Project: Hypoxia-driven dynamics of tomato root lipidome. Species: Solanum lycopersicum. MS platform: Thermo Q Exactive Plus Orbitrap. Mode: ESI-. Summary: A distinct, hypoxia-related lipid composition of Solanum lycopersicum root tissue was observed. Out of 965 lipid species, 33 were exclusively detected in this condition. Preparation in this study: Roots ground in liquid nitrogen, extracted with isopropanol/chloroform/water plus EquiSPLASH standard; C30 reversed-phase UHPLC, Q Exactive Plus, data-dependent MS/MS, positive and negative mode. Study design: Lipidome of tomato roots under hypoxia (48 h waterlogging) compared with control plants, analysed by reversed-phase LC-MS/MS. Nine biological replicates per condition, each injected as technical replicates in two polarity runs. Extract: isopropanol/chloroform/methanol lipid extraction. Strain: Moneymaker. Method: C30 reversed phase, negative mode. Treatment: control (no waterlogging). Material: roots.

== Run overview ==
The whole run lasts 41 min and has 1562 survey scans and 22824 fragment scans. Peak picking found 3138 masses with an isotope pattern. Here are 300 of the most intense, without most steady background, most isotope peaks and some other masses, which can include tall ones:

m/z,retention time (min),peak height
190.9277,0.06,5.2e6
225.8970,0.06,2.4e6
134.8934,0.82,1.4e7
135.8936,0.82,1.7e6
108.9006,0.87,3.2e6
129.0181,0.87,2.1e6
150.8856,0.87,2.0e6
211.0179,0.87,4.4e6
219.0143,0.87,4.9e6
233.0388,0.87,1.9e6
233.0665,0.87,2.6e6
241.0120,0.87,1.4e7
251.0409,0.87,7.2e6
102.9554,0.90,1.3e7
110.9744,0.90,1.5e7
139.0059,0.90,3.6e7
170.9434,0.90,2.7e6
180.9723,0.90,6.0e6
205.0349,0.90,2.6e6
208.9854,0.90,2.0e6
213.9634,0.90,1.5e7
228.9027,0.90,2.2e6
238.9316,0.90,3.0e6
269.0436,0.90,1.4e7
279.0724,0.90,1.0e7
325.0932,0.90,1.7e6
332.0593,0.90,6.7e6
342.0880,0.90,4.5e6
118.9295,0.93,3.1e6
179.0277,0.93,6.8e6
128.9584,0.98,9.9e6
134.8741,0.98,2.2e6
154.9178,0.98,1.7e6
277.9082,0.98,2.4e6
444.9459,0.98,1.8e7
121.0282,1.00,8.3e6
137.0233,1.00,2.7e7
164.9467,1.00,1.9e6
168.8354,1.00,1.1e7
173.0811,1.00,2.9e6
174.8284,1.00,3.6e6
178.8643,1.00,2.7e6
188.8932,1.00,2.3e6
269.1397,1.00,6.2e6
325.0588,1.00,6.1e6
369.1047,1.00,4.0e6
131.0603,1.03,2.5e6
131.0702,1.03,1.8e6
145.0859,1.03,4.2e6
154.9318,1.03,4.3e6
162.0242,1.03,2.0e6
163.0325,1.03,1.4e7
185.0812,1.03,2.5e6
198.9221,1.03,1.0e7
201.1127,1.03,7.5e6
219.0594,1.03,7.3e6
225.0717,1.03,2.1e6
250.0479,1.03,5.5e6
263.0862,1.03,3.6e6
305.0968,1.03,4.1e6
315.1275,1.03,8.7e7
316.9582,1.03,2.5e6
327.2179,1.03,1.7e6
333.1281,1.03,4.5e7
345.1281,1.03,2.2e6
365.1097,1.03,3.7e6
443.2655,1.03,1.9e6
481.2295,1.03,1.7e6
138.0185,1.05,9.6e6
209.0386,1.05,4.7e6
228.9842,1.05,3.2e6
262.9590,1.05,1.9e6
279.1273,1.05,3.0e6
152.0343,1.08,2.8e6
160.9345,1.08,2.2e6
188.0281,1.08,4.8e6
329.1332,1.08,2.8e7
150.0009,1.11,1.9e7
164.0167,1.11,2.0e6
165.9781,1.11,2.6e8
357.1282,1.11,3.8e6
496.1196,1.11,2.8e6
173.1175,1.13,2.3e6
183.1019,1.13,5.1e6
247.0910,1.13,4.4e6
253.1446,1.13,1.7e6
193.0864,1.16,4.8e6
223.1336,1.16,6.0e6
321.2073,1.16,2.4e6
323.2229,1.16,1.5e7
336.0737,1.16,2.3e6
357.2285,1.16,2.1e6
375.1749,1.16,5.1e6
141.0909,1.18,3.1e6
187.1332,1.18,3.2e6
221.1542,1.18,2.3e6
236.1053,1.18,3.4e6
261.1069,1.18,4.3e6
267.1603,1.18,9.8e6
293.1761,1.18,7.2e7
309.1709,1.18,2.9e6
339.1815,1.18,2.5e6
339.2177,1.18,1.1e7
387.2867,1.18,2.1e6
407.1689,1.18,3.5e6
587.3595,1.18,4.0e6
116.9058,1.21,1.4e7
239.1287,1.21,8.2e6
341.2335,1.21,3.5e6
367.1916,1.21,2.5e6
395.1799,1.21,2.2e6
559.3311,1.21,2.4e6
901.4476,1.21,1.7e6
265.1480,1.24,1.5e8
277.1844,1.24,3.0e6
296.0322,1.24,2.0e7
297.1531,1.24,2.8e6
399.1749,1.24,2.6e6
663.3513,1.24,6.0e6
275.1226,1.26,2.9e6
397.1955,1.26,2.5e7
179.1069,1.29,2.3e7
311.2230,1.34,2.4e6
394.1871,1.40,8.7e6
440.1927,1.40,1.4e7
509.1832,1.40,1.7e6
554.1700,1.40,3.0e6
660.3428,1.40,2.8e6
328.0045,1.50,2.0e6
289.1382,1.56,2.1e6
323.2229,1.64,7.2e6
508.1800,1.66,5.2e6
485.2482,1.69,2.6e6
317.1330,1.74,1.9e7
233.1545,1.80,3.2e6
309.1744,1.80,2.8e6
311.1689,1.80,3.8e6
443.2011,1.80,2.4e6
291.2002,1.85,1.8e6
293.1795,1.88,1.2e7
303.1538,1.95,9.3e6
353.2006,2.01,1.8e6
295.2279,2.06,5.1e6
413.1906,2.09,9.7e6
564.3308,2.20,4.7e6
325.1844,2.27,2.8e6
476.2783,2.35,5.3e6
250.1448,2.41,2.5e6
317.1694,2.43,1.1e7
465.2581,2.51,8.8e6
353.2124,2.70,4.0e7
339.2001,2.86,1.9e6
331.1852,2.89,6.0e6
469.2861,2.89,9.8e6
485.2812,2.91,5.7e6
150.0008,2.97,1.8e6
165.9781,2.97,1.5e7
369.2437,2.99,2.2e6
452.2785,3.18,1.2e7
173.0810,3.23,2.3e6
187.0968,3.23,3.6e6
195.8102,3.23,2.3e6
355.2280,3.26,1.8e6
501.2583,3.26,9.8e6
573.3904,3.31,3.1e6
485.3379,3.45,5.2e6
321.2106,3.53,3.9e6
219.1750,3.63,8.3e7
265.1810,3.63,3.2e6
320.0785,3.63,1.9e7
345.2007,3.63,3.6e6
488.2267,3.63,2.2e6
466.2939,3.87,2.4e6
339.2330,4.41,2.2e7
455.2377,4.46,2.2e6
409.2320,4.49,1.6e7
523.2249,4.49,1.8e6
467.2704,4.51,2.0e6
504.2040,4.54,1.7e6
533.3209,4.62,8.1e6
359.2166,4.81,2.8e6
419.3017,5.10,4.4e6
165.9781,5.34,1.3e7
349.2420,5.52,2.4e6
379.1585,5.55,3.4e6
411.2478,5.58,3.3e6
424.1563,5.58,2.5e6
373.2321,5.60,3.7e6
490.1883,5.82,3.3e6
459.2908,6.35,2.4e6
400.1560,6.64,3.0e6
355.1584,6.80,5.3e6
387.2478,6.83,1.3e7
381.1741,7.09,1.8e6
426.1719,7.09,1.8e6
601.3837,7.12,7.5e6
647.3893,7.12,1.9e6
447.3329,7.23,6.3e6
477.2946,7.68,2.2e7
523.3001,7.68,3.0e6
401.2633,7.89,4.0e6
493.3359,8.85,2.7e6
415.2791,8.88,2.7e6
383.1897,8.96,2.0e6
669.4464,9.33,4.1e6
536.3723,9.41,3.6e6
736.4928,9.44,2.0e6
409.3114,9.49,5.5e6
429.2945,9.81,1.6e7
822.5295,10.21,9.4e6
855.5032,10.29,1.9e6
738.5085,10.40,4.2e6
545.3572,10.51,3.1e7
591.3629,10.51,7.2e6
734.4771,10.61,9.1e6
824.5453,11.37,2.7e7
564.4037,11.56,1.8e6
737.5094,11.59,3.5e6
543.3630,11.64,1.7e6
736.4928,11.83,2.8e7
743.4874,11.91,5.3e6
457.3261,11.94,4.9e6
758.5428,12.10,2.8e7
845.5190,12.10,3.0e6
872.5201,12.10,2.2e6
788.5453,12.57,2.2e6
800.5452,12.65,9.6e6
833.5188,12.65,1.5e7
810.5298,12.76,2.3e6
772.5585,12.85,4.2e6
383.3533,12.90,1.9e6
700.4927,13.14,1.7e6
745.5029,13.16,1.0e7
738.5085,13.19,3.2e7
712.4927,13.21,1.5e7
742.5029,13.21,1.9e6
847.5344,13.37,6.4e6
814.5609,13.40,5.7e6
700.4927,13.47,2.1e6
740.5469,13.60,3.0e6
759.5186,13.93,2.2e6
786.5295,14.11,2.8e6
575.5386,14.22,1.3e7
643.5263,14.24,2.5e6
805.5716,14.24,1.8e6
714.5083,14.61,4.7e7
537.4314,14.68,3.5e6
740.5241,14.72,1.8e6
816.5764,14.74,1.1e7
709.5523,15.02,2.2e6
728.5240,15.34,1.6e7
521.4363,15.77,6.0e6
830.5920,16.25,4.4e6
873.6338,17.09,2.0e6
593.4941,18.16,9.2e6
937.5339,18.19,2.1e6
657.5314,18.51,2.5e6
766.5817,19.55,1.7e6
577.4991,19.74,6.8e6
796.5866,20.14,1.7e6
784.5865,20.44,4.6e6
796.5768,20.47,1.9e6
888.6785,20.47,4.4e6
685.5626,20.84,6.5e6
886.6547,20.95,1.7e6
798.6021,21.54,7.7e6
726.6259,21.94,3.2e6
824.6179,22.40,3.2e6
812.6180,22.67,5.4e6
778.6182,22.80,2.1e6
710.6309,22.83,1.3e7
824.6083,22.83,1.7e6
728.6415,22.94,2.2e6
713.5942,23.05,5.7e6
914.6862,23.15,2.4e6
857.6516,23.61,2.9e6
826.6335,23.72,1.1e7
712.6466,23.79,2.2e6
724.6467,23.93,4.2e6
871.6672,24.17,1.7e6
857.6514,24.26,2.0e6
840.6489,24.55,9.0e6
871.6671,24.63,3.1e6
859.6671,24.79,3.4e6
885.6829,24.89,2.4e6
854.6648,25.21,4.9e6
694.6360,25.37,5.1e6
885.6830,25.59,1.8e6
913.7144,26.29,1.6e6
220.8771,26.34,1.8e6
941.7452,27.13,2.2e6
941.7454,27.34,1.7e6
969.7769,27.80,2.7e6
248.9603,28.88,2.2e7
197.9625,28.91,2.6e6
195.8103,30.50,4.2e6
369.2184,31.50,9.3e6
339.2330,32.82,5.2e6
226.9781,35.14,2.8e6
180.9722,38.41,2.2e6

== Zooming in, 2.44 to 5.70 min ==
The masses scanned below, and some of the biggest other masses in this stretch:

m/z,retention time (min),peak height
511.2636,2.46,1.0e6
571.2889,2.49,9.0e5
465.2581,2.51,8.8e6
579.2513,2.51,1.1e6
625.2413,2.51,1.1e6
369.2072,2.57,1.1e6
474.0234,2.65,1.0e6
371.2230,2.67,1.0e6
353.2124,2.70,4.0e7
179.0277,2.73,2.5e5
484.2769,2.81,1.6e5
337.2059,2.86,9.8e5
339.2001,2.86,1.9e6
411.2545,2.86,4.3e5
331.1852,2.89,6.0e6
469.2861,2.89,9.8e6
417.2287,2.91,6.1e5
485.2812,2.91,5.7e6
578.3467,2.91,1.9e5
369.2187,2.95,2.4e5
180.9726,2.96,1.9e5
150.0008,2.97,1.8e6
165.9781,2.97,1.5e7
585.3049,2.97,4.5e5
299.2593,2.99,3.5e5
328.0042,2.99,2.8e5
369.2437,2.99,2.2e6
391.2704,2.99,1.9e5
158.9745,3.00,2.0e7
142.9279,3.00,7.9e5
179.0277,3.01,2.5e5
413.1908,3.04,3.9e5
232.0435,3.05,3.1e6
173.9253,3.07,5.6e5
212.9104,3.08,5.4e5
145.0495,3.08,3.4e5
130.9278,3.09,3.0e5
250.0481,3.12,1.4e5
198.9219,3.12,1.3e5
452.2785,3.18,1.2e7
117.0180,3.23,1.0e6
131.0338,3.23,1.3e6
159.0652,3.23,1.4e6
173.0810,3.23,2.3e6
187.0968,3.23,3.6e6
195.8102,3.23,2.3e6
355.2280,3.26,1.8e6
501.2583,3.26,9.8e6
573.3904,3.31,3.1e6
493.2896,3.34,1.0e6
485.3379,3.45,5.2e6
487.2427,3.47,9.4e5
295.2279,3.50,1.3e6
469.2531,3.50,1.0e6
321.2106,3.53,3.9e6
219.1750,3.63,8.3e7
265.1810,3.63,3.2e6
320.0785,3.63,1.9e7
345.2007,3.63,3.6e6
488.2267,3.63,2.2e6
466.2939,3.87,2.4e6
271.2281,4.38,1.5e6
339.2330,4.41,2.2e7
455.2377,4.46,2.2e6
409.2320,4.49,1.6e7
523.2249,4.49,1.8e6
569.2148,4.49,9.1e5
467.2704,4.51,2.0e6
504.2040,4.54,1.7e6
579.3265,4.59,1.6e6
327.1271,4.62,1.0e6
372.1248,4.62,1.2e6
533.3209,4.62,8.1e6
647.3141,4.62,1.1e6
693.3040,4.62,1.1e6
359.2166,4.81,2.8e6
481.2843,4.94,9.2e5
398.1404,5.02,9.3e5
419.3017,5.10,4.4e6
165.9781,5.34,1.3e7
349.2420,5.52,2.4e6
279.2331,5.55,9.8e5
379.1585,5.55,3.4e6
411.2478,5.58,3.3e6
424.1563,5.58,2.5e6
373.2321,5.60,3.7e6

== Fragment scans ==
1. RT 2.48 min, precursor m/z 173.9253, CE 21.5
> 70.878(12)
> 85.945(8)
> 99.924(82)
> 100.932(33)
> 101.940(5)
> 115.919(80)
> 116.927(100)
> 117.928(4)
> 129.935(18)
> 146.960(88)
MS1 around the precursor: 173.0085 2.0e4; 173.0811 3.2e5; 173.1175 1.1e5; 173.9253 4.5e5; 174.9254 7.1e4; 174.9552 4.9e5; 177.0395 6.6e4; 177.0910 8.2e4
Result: Reads as inorganic or metal-containing ion.

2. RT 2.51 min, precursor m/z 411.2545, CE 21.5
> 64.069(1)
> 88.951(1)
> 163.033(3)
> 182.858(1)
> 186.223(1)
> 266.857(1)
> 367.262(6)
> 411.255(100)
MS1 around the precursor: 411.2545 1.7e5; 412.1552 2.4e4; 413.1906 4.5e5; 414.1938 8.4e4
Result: Ion formula probably C26H35O4-. This scan alone may not settle the call.

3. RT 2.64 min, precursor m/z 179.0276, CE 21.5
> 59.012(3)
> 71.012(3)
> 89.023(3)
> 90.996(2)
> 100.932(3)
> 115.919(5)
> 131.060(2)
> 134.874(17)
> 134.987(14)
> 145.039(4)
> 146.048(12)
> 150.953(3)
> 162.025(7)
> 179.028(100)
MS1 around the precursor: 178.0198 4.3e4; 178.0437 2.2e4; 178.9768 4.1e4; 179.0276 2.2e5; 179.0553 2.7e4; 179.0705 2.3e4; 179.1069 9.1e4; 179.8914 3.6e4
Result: No confident match or formula. The spectrum may be mixed.

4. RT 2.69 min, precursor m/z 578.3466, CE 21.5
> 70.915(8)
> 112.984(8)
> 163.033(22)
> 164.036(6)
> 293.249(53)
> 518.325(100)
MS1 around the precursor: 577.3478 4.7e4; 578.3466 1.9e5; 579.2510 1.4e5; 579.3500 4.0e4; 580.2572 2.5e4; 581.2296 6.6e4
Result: Assigned product ions: 518.325 C26H49NO7P-, 293.249 C19H33O2-. Lipid: LPC 19:2 (C27H52NO7P, [M+HCOO]-). The chain is known only by its carbons and double bonds.

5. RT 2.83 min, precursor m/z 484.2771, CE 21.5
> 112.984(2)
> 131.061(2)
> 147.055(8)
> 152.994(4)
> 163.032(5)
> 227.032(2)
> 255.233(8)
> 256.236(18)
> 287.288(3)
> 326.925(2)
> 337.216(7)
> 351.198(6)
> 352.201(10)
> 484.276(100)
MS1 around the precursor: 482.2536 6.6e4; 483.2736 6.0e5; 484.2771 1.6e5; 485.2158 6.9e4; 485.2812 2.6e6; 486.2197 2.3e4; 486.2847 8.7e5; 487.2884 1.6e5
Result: Ion formula C22H44O9P-; adduct and structure open. The selected precursor is its M+1 isotope peak.

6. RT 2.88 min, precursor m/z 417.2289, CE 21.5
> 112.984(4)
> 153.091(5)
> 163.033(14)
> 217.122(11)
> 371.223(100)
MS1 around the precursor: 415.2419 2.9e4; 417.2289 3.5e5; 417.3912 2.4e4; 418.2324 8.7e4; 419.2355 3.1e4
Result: Fragment formulas: 371.223 C23H31O4-, 153.091 C9H13O2-. Ion formula C24H33O6-; adduct and structure open.

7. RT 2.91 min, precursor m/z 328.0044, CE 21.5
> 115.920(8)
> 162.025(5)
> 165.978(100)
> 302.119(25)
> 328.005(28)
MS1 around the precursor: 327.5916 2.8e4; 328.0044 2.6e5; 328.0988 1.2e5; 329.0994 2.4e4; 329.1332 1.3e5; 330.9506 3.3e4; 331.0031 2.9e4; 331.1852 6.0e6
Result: Reads as inorganic or metal-containing ion.

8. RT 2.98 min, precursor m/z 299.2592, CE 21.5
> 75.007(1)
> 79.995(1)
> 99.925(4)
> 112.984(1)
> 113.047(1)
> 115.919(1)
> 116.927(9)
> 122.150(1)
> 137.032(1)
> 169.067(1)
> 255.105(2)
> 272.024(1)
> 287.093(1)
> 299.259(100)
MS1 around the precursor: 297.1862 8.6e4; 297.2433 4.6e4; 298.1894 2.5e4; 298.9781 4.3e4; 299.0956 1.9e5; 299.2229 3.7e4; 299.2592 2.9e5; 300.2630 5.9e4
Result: Ion formula probably C18H35O3-.

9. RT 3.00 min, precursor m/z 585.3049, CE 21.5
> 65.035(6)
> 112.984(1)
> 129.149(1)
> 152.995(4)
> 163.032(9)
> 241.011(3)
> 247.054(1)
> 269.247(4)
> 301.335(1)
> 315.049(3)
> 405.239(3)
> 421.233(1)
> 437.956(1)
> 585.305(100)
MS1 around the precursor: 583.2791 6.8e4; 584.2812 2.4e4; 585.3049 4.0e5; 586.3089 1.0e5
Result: Fragment formulas: 315.049 C9H16O10P-, 241.011 C6H10O8P-, 152.995 C3H6O5P-. LPI 17:0, C26H51O12P, [M-H]-; lysophosphatidylinositol by its class-specific fragments.

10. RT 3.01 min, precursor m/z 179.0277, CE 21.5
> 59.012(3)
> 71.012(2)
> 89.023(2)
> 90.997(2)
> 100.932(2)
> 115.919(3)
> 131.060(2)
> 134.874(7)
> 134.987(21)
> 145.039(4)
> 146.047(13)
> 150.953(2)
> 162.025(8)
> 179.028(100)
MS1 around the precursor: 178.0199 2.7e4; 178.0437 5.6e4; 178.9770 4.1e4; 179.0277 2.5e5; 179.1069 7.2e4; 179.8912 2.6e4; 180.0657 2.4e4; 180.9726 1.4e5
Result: Neutral losses: H2S to 145.039.

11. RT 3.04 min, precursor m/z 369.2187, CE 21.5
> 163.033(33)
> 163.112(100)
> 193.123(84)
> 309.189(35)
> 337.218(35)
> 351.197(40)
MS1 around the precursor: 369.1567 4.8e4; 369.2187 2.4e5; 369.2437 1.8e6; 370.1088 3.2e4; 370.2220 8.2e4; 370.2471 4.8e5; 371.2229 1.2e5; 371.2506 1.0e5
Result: Ion formula probably C22H29N2O3-. This scan alone may not settle the call. The spectrum may be mixed.

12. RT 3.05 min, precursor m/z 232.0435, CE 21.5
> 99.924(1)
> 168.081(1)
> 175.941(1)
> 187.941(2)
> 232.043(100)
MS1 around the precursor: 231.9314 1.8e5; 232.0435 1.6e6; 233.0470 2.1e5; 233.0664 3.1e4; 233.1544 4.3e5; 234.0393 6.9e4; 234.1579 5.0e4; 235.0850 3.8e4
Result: Reads as inorganic or metal-containing ion.

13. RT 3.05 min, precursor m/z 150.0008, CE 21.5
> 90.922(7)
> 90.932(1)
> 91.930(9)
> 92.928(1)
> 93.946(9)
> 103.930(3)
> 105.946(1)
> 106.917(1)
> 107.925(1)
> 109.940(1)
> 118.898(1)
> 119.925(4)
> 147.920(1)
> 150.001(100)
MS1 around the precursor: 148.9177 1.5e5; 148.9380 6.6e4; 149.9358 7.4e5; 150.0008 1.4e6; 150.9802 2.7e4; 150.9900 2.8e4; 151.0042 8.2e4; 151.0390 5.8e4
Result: Reads as inorganic or metal-containing ion.

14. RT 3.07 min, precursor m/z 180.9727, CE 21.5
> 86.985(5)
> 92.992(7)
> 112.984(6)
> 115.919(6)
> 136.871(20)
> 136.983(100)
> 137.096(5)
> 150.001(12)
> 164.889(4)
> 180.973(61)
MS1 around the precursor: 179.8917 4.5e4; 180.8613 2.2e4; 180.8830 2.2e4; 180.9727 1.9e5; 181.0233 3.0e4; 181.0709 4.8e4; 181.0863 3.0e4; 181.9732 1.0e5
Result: Reads as inorganic or metal-containing ion.

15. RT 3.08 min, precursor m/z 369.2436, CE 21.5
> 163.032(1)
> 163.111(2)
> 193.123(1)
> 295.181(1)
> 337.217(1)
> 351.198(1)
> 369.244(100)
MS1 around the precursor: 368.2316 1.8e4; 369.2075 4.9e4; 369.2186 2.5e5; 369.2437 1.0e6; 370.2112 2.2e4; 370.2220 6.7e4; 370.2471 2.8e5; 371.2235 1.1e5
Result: Assigned ions: 337.217 C23H29O2-, 193.123 C12H17O2-. C24H33O3-; most likely C24H34O3 as [M-H]-. No structure assigned.

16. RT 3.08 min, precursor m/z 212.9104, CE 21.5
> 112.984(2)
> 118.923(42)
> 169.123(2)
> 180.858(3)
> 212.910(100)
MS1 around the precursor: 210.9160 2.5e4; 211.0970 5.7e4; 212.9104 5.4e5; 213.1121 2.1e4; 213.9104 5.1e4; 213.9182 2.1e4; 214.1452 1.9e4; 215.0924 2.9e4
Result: Reads as inorganic or metal-containing ion.

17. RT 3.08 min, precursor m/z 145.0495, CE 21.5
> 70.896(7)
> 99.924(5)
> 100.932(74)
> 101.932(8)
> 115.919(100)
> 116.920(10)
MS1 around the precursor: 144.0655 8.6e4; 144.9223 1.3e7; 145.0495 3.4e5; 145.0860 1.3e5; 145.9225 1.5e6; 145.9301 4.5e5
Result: Reads as inorganic or metal-containing ion. The spectrum may be mixed.

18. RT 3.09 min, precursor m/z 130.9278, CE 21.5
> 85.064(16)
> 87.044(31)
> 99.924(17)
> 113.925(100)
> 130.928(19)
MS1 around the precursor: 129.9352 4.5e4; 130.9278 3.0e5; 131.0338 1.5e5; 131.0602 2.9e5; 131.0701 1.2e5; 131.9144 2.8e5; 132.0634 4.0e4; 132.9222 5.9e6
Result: Reads as inorganic or metal-containing ion. The spectrum may be mixed.

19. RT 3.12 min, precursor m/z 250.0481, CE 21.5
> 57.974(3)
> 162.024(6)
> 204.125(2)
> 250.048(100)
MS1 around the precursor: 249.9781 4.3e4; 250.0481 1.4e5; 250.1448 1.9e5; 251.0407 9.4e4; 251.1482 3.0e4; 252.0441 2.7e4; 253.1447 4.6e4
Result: Reads as inorganic or metal-containing ion. This scan alone may not settle the call. The spectrum may be mixed.

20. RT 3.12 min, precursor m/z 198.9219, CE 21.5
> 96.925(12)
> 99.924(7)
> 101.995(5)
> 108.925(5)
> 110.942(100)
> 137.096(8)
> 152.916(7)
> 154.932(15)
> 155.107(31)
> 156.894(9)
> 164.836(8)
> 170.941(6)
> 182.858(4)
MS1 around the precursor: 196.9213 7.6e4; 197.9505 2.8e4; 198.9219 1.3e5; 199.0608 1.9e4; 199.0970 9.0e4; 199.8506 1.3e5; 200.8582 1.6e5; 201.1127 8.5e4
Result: Reads as inorganic or metal-containing ion.

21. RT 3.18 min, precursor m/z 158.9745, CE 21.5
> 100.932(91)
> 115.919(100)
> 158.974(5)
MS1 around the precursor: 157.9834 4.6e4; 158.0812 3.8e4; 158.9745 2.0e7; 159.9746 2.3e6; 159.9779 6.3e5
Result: Reads as inorganic or metal-containing ion.

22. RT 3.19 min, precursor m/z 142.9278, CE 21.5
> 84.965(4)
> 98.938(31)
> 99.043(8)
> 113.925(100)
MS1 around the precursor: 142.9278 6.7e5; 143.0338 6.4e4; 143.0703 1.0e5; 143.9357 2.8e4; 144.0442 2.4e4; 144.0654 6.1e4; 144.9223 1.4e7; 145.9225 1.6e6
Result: Reads as inorganic or metal-containing ion.

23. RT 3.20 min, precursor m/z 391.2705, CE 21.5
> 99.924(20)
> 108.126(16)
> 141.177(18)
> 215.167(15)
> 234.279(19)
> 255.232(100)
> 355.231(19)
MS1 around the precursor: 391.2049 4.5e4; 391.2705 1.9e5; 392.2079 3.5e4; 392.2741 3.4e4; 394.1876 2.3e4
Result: Ion formula probably C20H39O7-.

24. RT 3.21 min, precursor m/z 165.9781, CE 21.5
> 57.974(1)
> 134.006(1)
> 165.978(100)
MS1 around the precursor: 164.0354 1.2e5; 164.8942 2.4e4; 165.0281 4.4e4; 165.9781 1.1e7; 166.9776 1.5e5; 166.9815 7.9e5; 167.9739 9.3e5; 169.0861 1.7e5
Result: Reads as inorganic or metal-containing ion. This scan alone may not settle the call.

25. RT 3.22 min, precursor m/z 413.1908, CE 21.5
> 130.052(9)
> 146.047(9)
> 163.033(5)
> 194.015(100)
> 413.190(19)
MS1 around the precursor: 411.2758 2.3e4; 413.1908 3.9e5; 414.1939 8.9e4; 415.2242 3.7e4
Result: C23H29N2O3S-; most likely C23H30N2O3S as [M-H]-. No structure assigned.
Chance of each structure for C23H30N2O3S [M-H]-: Cc1ccc2nc(S(=O)(=O)Cc3cc(C(C)(C)C)c(O)c(C(C)(C)C)c3)[nH]c2c1 (in silico), p=0.15; none of these, p=0.85

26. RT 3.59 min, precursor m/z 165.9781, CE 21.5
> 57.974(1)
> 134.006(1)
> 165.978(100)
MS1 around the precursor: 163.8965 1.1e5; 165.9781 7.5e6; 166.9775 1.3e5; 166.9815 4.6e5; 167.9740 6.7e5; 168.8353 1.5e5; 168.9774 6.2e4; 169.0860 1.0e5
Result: Reads as inorganic or metal-containing ion. This scan alone may not settle the call.

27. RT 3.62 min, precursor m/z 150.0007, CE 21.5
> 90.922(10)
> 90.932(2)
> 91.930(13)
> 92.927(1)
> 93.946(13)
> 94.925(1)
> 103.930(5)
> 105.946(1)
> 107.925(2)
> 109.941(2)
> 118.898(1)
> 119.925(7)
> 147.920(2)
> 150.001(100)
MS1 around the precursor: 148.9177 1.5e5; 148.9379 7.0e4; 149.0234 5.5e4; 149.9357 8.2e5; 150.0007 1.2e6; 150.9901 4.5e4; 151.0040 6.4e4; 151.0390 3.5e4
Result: Reads as inorganic or metal-containing ion.

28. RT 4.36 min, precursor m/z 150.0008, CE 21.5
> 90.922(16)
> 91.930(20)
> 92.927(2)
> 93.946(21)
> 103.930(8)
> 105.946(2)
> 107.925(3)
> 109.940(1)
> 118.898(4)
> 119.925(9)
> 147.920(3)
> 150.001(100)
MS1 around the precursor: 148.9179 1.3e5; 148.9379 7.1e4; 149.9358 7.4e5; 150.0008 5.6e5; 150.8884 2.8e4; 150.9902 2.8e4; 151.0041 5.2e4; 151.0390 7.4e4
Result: Reads as inorganic or metal-containing ion. The spectrum may be mixed.

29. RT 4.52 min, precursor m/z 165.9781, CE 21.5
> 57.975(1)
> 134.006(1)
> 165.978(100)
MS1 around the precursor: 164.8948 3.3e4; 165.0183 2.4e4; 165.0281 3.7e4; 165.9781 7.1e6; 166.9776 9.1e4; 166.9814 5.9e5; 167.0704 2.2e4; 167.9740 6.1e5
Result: Reads as inorganic or metal-containing ion. This scan alone may not settle the call.

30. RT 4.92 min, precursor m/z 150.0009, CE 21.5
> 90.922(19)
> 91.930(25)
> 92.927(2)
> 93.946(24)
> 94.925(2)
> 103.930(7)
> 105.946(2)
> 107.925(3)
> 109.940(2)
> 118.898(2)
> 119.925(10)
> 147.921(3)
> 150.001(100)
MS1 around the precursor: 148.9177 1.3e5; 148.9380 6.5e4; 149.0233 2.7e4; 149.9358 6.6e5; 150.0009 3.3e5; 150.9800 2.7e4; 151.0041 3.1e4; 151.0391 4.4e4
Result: Reads as inorganic or metal-containing ion. The spectrum may be mixed.

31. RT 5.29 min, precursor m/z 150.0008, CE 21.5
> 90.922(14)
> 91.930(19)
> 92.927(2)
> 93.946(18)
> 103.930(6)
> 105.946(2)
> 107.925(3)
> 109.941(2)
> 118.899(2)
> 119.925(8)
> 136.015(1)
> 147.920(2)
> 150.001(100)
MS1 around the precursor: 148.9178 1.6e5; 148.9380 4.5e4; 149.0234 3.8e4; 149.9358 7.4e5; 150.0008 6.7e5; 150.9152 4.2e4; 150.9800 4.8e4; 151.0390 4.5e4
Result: Reads as inorganic or metal-containing ion. The spectrum may be mixed.

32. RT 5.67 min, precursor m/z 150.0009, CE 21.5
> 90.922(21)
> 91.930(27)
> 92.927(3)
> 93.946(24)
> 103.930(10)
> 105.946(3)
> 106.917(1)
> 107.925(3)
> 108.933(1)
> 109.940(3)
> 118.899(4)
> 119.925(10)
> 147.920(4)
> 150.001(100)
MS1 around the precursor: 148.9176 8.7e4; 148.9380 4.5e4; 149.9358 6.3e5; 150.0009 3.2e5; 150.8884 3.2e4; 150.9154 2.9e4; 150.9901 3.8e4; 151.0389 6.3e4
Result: Reads as inorganic or metal-containing ion. The spectrum may be mixed.

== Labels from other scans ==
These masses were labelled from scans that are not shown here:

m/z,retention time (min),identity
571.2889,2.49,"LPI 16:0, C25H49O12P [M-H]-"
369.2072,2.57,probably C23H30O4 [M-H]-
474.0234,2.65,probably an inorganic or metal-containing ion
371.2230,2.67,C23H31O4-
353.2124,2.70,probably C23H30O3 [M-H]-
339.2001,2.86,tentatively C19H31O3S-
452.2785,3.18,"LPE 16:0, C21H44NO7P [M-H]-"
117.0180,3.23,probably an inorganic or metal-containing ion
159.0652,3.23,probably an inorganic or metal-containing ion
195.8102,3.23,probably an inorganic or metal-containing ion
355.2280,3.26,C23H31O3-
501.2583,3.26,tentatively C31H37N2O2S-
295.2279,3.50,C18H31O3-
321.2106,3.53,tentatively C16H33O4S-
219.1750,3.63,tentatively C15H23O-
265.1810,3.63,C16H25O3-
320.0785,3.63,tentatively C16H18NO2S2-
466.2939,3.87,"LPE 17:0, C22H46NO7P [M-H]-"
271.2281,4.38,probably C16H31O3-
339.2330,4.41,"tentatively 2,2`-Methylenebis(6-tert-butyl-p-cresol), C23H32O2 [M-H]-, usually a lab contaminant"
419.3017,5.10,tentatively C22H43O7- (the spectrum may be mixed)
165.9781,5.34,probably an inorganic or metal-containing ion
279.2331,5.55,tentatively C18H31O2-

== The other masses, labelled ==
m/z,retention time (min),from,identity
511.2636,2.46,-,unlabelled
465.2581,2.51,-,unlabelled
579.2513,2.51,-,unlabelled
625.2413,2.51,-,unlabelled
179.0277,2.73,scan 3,unlabelled
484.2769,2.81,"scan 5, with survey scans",probably an isotope peak of 483.2736
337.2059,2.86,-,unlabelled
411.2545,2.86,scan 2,tentatively C26H35O4-
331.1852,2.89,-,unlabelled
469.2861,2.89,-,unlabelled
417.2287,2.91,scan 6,C24H33O6-
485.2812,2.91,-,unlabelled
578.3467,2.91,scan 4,"LPC 19:2, C27H52NO7P [M+HCOO]-"
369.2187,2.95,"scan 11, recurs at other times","tentatively C22H29N2O3- (the spectrum may be mixed) (perhaps background, or a peak's tail)"
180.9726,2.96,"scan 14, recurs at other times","probably an inorganic or metal-containing ion (perhaps background, or a peak's tail)"
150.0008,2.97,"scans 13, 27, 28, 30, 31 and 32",probably an inorganic or metal-containing ion
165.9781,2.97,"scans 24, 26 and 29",probably an inorganic or metal-containing ion
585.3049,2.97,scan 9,"LPI 17:0, C26H51O12P [M-H]-"
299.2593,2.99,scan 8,tentatively C18H35O3-
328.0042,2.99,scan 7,probably an inorganic or metal-containing ion
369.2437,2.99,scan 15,probably C24H34O3 [M-H]-
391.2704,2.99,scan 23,tentatively C20H39O7-
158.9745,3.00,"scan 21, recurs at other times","probably an inorganic or metal-containing ion (perhaps background, or a peak's tail)"
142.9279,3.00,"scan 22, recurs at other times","probably an inorganic or metal-containing ion (perhaps background, or a peak's tail)"
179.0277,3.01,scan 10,unlabelled
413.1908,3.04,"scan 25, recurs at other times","probably C23H30N2O3S [M-H]- (perhaps background, or a peak's tail)"
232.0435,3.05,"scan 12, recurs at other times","probably an inorganic or metal-containing ion (perhaps background, or a peak's tail)"
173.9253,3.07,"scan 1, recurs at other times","probably an inorganic or metal-containing ion (perhaps background, or a peak's tail)"
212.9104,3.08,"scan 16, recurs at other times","probably an inorganic or metal-containing ion (perhaps background, or a peak's tail)"
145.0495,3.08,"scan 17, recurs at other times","probably an inorganic or metal-containing ion (perhaps background, or a peak's tail)"
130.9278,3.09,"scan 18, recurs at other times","probably an inorganic or metal-containing ion (perhaps background, or a peak's tail)"
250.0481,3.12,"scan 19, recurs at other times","probably an inorganic or metal-containing ion (perhaps background, or a peak's tail)"
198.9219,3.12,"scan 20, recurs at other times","probably an inorganic or metal-containing ion (perhaps background, or a peak's tail)"
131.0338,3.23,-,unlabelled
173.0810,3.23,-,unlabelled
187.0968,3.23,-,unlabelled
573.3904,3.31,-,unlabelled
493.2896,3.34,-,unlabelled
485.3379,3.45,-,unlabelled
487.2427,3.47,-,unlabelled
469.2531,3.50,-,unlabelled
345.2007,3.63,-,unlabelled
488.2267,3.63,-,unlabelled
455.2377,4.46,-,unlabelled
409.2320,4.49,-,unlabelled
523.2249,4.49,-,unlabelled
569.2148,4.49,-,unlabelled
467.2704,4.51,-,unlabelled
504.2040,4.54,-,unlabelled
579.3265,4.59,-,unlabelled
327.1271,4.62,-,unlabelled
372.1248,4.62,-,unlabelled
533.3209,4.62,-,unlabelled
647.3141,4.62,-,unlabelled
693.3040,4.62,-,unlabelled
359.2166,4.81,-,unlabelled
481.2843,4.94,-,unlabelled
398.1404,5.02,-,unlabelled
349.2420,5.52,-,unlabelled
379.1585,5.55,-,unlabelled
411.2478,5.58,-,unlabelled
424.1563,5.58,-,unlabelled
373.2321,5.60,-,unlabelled